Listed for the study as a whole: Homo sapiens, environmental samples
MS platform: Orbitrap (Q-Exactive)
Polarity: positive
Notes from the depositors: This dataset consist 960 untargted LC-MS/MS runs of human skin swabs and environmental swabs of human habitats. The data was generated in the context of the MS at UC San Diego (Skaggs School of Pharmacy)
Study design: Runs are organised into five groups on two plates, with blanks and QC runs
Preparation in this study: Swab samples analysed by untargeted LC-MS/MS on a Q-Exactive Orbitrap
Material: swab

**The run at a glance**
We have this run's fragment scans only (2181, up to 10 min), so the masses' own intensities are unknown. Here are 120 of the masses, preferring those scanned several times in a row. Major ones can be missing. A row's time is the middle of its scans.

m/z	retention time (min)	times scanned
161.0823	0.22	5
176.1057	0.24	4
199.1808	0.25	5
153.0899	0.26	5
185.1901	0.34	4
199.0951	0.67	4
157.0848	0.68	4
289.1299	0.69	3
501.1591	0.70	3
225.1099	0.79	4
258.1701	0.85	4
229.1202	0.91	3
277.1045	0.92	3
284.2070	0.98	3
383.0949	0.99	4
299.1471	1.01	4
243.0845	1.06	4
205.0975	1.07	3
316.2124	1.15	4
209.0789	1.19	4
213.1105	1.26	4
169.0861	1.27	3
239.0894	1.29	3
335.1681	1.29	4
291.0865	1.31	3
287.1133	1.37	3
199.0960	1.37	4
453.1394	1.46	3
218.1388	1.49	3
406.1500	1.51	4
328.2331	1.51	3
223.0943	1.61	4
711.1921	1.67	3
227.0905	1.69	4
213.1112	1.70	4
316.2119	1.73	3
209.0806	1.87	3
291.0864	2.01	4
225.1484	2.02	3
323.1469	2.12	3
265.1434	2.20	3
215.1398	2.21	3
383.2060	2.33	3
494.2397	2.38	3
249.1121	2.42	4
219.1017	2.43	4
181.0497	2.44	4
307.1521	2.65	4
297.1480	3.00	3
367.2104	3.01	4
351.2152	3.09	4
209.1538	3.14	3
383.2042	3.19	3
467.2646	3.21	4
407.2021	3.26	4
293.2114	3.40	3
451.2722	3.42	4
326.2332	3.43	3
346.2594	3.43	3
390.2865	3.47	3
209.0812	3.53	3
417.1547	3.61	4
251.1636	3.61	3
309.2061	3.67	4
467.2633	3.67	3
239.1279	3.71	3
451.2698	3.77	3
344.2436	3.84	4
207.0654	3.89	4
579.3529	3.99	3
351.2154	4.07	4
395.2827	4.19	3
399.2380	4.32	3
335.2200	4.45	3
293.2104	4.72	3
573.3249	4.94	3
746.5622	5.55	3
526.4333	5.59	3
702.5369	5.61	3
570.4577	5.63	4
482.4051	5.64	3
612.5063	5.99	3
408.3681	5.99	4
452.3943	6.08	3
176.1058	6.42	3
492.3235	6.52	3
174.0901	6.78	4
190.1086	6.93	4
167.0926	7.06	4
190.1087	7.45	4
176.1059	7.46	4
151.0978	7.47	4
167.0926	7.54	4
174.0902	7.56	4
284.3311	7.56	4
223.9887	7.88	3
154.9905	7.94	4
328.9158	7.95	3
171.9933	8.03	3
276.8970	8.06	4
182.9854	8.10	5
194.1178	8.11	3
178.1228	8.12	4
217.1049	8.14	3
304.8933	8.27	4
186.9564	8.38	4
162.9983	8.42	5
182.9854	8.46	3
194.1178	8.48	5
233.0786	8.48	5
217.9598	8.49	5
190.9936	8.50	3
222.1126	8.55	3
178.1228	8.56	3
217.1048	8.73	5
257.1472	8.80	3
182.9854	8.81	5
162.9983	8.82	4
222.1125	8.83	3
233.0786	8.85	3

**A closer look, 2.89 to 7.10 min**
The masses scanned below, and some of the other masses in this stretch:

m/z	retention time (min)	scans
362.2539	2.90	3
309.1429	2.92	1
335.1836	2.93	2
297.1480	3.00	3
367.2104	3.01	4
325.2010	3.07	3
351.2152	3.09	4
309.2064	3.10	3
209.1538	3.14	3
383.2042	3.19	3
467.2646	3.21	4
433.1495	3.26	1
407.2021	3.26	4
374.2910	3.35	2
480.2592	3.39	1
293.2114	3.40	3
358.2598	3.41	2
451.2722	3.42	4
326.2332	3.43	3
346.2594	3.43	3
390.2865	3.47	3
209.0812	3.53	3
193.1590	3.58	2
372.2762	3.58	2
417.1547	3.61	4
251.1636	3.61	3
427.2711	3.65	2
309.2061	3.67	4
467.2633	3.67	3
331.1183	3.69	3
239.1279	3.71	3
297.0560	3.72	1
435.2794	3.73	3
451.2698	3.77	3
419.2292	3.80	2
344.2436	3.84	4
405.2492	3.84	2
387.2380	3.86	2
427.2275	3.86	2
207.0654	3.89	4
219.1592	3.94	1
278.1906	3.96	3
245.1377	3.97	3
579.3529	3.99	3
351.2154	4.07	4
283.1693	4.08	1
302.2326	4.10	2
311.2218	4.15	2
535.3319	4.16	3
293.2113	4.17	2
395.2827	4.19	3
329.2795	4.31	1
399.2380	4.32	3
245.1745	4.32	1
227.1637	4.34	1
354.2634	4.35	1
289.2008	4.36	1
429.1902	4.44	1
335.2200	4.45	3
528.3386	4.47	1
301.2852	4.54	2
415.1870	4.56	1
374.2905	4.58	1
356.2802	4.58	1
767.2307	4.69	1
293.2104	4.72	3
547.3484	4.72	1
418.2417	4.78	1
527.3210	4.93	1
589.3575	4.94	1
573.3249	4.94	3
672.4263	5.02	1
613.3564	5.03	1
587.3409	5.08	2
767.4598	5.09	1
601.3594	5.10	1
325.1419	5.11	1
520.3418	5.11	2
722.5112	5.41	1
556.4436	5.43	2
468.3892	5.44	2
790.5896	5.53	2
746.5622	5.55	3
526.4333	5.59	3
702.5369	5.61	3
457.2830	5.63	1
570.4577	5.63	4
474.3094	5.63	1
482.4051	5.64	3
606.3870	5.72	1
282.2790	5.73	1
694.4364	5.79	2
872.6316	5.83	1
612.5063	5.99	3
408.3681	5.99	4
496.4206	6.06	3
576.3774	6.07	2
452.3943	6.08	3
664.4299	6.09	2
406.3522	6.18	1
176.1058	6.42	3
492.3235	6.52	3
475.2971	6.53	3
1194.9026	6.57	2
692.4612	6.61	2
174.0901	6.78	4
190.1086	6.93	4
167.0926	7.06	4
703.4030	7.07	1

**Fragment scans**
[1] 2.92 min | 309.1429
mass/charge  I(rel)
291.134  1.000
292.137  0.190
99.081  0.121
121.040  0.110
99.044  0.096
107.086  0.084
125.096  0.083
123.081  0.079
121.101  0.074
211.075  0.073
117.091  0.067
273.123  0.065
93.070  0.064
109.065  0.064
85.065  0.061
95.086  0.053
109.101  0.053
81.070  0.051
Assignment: Likely formula C15H20N2O5 ([M+H]+, ion C15H21N2O5+).

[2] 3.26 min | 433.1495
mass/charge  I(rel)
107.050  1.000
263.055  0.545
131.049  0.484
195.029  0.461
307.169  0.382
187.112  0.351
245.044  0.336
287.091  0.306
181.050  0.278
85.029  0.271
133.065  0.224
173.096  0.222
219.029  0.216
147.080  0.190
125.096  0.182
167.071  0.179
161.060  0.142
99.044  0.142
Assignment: Likely formula C22H24O9 ([M+H]+, ion C22H25O9+).

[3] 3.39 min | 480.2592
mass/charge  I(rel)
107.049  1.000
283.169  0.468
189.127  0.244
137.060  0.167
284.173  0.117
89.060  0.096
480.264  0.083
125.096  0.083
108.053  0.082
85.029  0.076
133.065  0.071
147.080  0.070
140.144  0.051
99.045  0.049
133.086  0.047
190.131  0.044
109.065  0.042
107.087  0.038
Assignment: Composition C25H38NO8+; not identified further.

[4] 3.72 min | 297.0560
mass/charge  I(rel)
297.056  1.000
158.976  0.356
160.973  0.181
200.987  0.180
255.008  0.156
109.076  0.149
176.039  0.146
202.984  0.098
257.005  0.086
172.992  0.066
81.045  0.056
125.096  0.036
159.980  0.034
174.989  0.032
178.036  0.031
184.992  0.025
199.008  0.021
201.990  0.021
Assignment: C14H14Cl2N2O, seen as [M+H]+; assigned to imazalil, C=CCOC(Cn1ccnc1)c1ccc(Cl)cc1Cl.
Ranked candidates for C14H14Cl2N2O [M+H]+:
  imazalil, C=CCOC(Cn1ccnc1)c1ccc(Cl)cc1Cl 98%
  not listed 2%

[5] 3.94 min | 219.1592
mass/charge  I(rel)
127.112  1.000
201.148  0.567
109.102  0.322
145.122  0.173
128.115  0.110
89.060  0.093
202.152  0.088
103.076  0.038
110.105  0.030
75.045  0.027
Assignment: Likely formula C11H22O4 ([M+H]+, ion C11H23O4+).

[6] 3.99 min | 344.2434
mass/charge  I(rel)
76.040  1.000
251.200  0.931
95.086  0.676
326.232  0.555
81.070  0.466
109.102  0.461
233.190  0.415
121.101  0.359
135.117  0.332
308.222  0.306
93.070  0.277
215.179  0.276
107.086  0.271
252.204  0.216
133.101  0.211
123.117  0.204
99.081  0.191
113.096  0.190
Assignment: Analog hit: 3-hydroxyhexadecanoyl glycine | CCCCCCCCCCCCCC(O)CC(=O)NCC(=O)O | [M+H]+ | delta +13.9793 | +O -H2. Likely C18H33NO5, observed as [M+H]+. The formula is firmer than the structure.

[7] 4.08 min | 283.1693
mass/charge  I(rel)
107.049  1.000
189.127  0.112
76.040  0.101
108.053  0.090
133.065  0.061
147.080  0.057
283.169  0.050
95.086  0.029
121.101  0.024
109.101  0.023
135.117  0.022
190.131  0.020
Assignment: Composition C19H23O2+; not identified further.

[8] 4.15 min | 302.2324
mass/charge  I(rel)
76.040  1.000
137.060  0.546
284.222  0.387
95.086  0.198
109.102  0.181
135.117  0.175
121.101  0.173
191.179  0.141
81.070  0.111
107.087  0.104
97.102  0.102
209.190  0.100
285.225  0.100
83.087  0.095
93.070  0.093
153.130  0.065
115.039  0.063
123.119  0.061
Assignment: Likely formula C16H31NO4 ([M+H]+, ion C16H32NO4+).

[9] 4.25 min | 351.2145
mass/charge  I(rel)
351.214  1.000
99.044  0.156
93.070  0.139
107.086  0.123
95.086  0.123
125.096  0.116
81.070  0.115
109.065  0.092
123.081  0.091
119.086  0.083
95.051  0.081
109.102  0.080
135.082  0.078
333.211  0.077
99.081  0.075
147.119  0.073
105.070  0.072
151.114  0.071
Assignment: Composition C18H32NaO5+; not identified further. This ion alone may not settle the call.

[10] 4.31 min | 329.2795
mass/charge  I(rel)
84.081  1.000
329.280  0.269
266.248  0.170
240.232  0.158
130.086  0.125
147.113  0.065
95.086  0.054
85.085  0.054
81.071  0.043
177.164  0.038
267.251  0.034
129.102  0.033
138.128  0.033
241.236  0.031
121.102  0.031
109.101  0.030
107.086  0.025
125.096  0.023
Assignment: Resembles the [M+H]+ spectrum of FA 14:1 amide of lysine (m/z 355.2955); the precursor differs by -C2H2. So [M+H]+ of C18H36N2O3. Probably C2H2 fewer; the site is not known. The scaffold is a hypothesis.

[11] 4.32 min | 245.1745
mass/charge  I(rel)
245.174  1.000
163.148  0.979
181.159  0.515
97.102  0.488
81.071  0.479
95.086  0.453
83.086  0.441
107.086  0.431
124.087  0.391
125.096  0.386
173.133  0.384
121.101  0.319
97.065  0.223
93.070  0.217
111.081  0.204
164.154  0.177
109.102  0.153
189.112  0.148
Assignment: Level 3: C13H24O4 | [M+H]+ | Brassylic acid or isomer | C(CCCCCCCCCCC(=O)O)C(=O)O Branching and double-bond position are not determined by this spectrum.

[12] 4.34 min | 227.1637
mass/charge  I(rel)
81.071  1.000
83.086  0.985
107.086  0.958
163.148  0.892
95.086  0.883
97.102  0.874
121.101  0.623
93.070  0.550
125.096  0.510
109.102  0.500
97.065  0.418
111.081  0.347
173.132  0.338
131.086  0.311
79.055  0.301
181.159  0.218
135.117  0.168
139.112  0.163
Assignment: Appears at about the same time as scan 11, and the two masses fit one molecule, C13H24O4, as [M+H]+ there and [M+H-H2O]+ here. Level 2: Brassylic acid | C13H24O4 | [M+H-H2O]+ | O=C(O)CCCCCCCCCCCC(=O)O The spectrum does not place double bonds or branches.

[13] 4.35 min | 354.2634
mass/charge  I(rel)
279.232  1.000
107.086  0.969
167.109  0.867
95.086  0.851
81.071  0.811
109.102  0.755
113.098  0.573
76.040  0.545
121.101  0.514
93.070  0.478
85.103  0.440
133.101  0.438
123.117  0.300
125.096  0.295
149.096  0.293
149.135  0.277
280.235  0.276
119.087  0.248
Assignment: Losses from the precursor: C2H5NO2 to 279.232. Best ion formula, uncertain: C20H36NO4+. This ion alone may not settle the call.

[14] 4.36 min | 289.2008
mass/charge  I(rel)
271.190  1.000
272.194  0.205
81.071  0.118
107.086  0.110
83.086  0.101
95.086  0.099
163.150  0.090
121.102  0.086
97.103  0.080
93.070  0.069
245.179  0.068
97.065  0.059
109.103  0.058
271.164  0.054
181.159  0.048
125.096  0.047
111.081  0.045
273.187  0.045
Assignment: Likely formula C15H28O5 ([M+H]+, ion C15H29O5+).
Ranked candidates for C15H28O5 [M+H]+:
  13-(2-hydroxyethoxy)-13-oxotridecanoic acid, O=C(O)CCCCCCCCCCCC(=O)OCCO (in silico) 12%
  not listed 88%

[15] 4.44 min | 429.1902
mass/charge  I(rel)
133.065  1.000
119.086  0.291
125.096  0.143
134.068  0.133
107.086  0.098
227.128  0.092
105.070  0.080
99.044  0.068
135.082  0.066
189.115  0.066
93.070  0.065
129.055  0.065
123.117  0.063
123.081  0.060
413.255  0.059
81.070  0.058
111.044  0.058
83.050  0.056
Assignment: Composition C24H29O7+; not identified further.

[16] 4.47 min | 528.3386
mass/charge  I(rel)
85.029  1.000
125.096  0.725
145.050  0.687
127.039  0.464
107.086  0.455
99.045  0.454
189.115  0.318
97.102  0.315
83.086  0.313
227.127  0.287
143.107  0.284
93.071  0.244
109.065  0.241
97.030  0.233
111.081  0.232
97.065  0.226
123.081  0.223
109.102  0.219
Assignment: Composition C24H50NO11+; not identified further.

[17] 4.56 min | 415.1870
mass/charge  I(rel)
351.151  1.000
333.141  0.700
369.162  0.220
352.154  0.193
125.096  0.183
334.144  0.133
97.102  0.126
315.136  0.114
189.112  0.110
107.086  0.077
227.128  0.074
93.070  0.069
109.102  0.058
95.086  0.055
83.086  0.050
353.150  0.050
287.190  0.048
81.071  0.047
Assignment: Fragments with one fitting formula: 109.102 C8H13+, 107.086 C8H11+, 97.102 C7H13+, 95.086 C7H11+, 93.070 C7H9+. Formula: undetermined. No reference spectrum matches.

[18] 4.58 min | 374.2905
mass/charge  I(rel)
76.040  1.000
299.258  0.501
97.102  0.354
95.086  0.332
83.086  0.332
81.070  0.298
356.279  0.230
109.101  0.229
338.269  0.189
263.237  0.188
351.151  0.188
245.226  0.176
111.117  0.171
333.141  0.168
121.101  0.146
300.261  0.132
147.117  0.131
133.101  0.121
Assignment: Likely formula C20H39NO5 ([M+H]+, ion C20H40NO5+).

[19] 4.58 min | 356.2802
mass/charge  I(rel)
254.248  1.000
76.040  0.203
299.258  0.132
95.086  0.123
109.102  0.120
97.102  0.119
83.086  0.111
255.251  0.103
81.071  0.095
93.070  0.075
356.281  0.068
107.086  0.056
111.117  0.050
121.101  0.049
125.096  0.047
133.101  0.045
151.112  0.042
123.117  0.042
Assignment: Comes out with scan 18, and the two masses fit one molecule, C20H39NO5, as [M+H]+ there and [M+H-H2O]+ here. That would make the ion C20H38NO4+.

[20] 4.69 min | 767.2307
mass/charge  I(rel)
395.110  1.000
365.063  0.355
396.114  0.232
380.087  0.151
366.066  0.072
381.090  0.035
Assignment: Composition C40H40NaO14+; not identified further.

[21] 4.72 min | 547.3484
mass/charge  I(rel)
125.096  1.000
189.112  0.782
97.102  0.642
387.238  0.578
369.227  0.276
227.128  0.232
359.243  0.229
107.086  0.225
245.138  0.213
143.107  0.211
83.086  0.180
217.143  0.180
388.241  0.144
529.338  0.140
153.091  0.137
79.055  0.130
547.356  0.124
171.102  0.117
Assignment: Likely formula C28H50O10 ([M+H]+, ion C28H51O10+).

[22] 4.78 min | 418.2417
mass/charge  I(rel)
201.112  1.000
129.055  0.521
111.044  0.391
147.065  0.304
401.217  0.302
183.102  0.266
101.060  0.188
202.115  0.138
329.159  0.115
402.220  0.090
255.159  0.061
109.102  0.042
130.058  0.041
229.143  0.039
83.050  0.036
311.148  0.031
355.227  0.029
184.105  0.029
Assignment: Level 3: C20H32O8 | [M+NH4]+ | (AA-BD)2 cylic or isomer | C1CCOC(=O)CCCCC(=O)OCCCCOC(=O)CCCCC(=O)OC1

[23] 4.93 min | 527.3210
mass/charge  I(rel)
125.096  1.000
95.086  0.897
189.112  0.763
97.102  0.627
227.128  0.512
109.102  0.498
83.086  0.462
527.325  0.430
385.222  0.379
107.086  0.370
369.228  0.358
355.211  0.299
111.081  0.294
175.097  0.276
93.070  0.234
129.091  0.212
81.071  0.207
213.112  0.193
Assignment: Precursor ion composition C28H47O9+; no structure assigned.

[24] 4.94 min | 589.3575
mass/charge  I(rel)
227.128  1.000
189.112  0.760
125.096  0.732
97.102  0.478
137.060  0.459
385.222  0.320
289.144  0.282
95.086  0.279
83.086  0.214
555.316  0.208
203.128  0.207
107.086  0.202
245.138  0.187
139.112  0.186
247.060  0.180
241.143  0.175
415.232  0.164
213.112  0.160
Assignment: Best ion formula, uncertain: C30H53O11+. This ion alone may not settle the call.

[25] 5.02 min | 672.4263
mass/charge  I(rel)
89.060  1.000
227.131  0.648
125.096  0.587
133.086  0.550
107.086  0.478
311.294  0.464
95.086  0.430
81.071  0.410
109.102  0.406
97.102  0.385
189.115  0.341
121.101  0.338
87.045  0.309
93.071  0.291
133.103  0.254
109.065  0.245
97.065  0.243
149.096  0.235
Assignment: Fragments with one fitting formula: 133.086 C6H13O3+, 107.086 C8H11+, 95.086 C7H11+, 89.060 C4H9O2+, 81.071 C6H9+. Often a marker: 133.086 (polyethylene glycol unit), 89.060 (polyethylene glycol unit); isomers are possible. Formula: undetermined. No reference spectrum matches.

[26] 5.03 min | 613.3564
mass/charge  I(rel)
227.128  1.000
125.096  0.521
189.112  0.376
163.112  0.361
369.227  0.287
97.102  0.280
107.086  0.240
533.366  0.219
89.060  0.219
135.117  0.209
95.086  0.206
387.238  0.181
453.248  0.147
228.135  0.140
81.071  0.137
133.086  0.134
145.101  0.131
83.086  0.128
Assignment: Likely formula C32H52O11 ([M+H]+, ion C32H53O11+).

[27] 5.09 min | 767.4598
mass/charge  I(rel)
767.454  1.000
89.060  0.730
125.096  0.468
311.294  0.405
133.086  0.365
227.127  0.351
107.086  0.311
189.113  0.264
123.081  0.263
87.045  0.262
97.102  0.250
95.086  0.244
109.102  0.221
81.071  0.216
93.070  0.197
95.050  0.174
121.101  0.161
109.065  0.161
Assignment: Fragments with one fitting formula: 133.086 C6H13O3+, 107.086 C8H11+, 97.102 C7H13+, 89.060 C4H9O2+, 87.045 C4H7O2+. Often a marker: 133.086 (polyethylene glycol unit), 89.060 (polyethylene glycol unit); isomers are possible. Formula: undetermined. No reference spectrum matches.

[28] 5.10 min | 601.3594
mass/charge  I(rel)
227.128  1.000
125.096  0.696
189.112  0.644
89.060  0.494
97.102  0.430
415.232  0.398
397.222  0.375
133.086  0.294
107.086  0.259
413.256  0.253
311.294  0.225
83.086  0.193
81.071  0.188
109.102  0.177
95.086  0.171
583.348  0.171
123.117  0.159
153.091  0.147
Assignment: Composition C31H53O11+; not identified further. This ion alone may not settle the call.

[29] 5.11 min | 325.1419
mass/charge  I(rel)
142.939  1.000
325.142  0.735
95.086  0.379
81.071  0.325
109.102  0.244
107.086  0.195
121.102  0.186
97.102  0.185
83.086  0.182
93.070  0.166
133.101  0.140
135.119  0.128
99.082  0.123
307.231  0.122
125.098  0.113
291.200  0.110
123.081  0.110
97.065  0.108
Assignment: Fragments with one fitting formula: 121.102 C9H13+, 109.102 C8H13+, 107.086 C8H11+, 95.086 C7H11+, 81.071 C6H9+. Formula: undetermined. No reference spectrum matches.

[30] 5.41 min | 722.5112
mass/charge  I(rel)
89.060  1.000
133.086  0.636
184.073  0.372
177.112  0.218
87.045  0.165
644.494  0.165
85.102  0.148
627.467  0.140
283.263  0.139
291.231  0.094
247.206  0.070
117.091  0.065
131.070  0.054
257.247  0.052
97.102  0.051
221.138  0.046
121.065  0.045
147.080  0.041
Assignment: Fragments with one fitting formula: 133.086 C6H13O3+, 117.091 C6H13O2+, 89.060 C4H9O2+, 87.045 C4H7O2+, 85.102 C6H13+. Often a marker: 133.086 (polyethylene glycol unit), 89.060 (polyethylene glycol unit); isomers are possible. Formula: undetermined. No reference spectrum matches.

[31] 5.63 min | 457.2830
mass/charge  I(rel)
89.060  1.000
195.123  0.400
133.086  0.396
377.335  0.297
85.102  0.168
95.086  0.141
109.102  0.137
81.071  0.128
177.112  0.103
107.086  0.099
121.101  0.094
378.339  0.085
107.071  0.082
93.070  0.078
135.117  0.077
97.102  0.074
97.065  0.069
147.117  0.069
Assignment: Composition C21H45O8S+; not identified further. This ion alone may not settle the call.

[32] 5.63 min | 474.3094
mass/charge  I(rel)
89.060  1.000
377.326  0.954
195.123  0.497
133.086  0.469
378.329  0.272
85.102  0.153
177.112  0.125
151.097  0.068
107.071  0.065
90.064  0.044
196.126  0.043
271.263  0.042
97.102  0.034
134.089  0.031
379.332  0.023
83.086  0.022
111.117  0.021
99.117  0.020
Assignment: Tentatively CCCCCCCCCCCCCOCCOCCOCCOCCOS(=O)(=O)O or a related isomer (C21H44O8S, [M+NH4]+).

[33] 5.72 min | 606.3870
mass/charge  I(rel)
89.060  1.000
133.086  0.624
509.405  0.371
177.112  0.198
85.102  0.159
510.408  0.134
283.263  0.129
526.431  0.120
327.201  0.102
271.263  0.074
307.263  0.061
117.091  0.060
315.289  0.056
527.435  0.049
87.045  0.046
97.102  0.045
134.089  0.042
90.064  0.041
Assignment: Likely formula C27H56O11S ([M+NH4]+, ion C27H60NO11S+).
Ranked candidates for C27H56O11S [M+NH4]+:
  CCCCCCCCCCCCCOCCOCCOCCOCCOCCOCCOCCOS(=O)(=O)O 47%
  not listed 53%

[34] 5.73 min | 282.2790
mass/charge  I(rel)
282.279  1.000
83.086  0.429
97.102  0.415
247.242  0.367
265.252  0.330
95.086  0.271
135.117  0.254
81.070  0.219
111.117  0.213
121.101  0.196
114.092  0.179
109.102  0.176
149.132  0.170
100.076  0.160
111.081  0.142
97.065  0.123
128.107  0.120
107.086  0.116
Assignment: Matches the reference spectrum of FA 18:1 amide: C18H35NO, ion [M+H]+.

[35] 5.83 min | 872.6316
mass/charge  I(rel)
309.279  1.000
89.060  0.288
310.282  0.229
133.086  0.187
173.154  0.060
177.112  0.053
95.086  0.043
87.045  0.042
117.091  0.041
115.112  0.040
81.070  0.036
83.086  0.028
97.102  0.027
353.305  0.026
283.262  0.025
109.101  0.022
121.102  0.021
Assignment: Likely formula C44H86O15 ([M+NH4]+, ion C44H90NO15+).
Ranked candidates for C44H86O15 [M+NH4]+:
  CCCCCCCCC=CCCCCCCCC(=O)OCCOCCOCCOCCOCCOCCOCCOCCOCCOCCOCCOCCOCCO (in silico) 20%
  not listed 80%

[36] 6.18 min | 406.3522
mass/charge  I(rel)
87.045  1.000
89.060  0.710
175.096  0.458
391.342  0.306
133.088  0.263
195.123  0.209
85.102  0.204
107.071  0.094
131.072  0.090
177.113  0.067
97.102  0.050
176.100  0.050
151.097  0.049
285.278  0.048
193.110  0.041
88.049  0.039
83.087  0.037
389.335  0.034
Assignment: Fragments with one fitting formula: 107.071 C4H11O3+, 97.102 C7H13+, 89.060 C4H9O2+, 87.045 C4H7O2+, 85.102 C6H13+. Often a marker: 89.060 (polyethylene glycol unit); isomers are possible. Ranked ion formulas (unconfirmed): C22H48NO5+, score 0.73. If right, neutral C22H44O5, [M+NH4]+. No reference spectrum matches.

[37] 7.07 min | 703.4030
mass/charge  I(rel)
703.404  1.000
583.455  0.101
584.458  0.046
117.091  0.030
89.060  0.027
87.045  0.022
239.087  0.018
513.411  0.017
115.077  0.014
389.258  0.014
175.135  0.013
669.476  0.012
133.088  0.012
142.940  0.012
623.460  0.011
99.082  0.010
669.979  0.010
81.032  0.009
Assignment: Fragments with one fitting formula: 117.091 C6H13O2+, 89.060 C4H9O2+, 87.045 C4H7O2+. Often a marker: 89.060 (polyethylene glycol unit); isomers are possible. Formula: undetermined. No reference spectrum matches.

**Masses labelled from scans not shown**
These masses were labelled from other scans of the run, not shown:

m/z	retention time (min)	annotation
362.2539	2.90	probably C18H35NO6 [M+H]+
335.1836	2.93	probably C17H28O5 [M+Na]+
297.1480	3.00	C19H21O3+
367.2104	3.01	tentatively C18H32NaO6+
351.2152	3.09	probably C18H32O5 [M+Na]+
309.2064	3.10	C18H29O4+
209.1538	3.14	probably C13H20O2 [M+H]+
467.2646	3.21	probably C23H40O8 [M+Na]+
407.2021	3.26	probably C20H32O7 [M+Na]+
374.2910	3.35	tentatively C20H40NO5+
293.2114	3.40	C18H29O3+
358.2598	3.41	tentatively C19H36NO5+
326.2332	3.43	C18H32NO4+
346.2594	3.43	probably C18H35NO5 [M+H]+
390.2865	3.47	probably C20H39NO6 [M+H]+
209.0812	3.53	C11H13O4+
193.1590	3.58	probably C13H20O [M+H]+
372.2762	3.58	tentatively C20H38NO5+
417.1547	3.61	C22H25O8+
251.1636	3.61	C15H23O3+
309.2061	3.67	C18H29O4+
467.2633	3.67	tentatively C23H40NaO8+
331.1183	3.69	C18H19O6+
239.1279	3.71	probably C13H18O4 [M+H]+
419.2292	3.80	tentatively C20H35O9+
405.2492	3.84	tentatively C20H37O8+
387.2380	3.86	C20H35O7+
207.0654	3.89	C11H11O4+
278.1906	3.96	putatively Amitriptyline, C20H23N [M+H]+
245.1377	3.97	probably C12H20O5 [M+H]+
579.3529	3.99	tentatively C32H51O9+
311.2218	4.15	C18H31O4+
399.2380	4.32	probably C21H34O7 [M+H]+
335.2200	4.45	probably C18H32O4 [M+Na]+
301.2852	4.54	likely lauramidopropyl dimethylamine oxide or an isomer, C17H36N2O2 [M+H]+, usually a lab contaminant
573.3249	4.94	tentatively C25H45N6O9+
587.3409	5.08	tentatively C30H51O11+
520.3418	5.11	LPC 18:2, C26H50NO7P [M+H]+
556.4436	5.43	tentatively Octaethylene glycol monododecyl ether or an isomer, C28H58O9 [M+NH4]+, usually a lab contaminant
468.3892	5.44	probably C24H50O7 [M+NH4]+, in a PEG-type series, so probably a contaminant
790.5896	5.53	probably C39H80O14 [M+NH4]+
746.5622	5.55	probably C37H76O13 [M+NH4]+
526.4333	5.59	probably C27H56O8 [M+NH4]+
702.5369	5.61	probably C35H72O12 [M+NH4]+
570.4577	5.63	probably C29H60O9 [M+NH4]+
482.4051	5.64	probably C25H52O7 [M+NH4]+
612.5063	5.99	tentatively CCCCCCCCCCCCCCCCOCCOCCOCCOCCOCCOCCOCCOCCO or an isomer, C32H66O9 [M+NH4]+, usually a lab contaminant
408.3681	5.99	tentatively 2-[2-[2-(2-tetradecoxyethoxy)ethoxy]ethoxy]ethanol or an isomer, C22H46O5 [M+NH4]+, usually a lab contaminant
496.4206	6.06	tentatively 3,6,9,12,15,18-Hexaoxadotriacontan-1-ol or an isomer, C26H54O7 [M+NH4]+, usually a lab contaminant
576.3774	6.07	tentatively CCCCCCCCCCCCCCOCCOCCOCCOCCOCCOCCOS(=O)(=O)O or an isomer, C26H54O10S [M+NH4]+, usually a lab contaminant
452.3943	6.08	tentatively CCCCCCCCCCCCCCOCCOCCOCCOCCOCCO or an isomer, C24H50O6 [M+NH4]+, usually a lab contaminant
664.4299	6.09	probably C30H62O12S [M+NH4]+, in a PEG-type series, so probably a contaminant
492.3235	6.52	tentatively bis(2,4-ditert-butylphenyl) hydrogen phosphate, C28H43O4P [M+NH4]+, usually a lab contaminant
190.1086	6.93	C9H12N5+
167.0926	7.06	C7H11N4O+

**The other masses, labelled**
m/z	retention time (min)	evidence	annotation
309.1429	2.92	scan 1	probably C15H20N2O5 [M+H]+
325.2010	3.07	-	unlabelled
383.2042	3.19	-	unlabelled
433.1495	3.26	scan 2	probably C22H24O9 [M+H]+
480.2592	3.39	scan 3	C25H38NO8+
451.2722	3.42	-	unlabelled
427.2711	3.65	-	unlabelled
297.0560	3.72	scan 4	imazalil, C14H14Cl2N2O [M+H]+
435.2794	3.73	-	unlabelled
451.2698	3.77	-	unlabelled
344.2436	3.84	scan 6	probably C18H33NO5 [M+H]+
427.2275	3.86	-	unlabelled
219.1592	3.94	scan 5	probably C11H22O4 [M+H]+
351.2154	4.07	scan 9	probably C18H32NaO5+
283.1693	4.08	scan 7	C19H23O2+
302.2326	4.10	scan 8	probably C16H31NO4 [M+H]+
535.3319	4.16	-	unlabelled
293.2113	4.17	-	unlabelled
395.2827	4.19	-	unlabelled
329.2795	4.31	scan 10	probably C18H36N2O3 [M+H]+
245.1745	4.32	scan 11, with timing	probably [M+H]+ of the molecule that gives 227.1637 (putatively Brassylic acid or an isomer), usually a lab contaminant
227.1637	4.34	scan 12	putatively Brassylic acid or an isomer, C13H24O4 [M+H-H2O]+, usually a lab contaminant
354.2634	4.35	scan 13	tentatively C20H36NO4+
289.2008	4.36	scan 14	probably C15H28O5 [M+H]+
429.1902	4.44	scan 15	C24H29O7+
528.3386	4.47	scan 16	C24H50NO11+
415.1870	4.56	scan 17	unlabelled
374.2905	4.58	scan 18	probably C20H39NO5 [M+H]+
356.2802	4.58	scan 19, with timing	probably [M+H-H2O]+ of the molecule that gives 374.2905 (C20H39NO5)
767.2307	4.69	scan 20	C40H40NaO14+
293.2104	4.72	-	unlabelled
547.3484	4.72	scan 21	probably C28H50O10 [M+H]+
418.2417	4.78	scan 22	tentatively (AA-BD)2 cylic or an isomer, C20H32O8 [M+NH4]+, usually a lab contaminant
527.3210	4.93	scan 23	C28H47O9+
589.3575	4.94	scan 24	tentatively C30H53O11+
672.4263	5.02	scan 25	unlabelled
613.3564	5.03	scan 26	probably C32H52O11 [M+H]+
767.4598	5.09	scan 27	unlabelled
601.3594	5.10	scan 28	probably C31H53O11+
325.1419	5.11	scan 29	unlabelled
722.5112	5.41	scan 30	unlabelled
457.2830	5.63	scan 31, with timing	probably [M+H]+ of the molecule that gives 474.3094 (tentatively CCCCCCCCCCCCCOCCOCCOCCOCCOS(=O)(=O)O or an isomer), usually a lab contaminant
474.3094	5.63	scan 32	tentatively CCCCCCCCCCCCCOCCOCCOCCOCCOS(=O)(=O)O or an isomer, C21H44O8S [M+NH4]+, usually a lab contaminant
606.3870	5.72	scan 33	probably C27H56O11S [M+NH4]+, in a PEG-type series, so probably a contaminant
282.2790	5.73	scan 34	putatively FA 18:1 amide, C18H35NO [M+H]+, usually a lab contaminant
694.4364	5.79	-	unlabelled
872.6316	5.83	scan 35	probably C44H86O15 [M+NH4]+
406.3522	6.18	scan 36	unlabelled
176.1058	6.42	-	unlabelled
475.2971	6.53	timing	probably [M+H]+ of the molecule that gives 492.3235 (C28H43O4P), usually a lab contaminant
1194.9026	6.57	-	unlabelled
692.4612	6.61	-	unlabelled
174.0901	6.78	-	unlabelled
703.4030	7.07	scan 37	unlabelled

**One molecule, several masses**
- At 4.34 min, 2 masses probably come from one molecule, putatively Brassylic acid or an isomer (C13H24O4), usually a lab contaminant: 227.1637 [M+H-H2O]+ and 245.1745 [M+H]+.
- At 4.58 min, 2 masses probably come from one molecule, C20H39NO5: 374.2905 [M+H]+ and 356.2802 [M+H-H2O]+.
- At 5.63 min, 2 masses probably come from one molecule, tentatively CCCCCCCCCCCCCOCCOCCOCCOCCOS(=O)(=O)O or an isomer (C21H44O8S), usually a lab contaminant: 474.3094 [M+NH4]+ and 457.2830 [M+H]+.
- At 6.52 min, 2 masses probably come from one molecule, tentatively bis(2,4-ditert-butylphenyl) hydrogen phosphate (C28H43O4P), usually a lab contaminant: 492.3235 [M+NH4]+ and 475.2971 [M+H]+.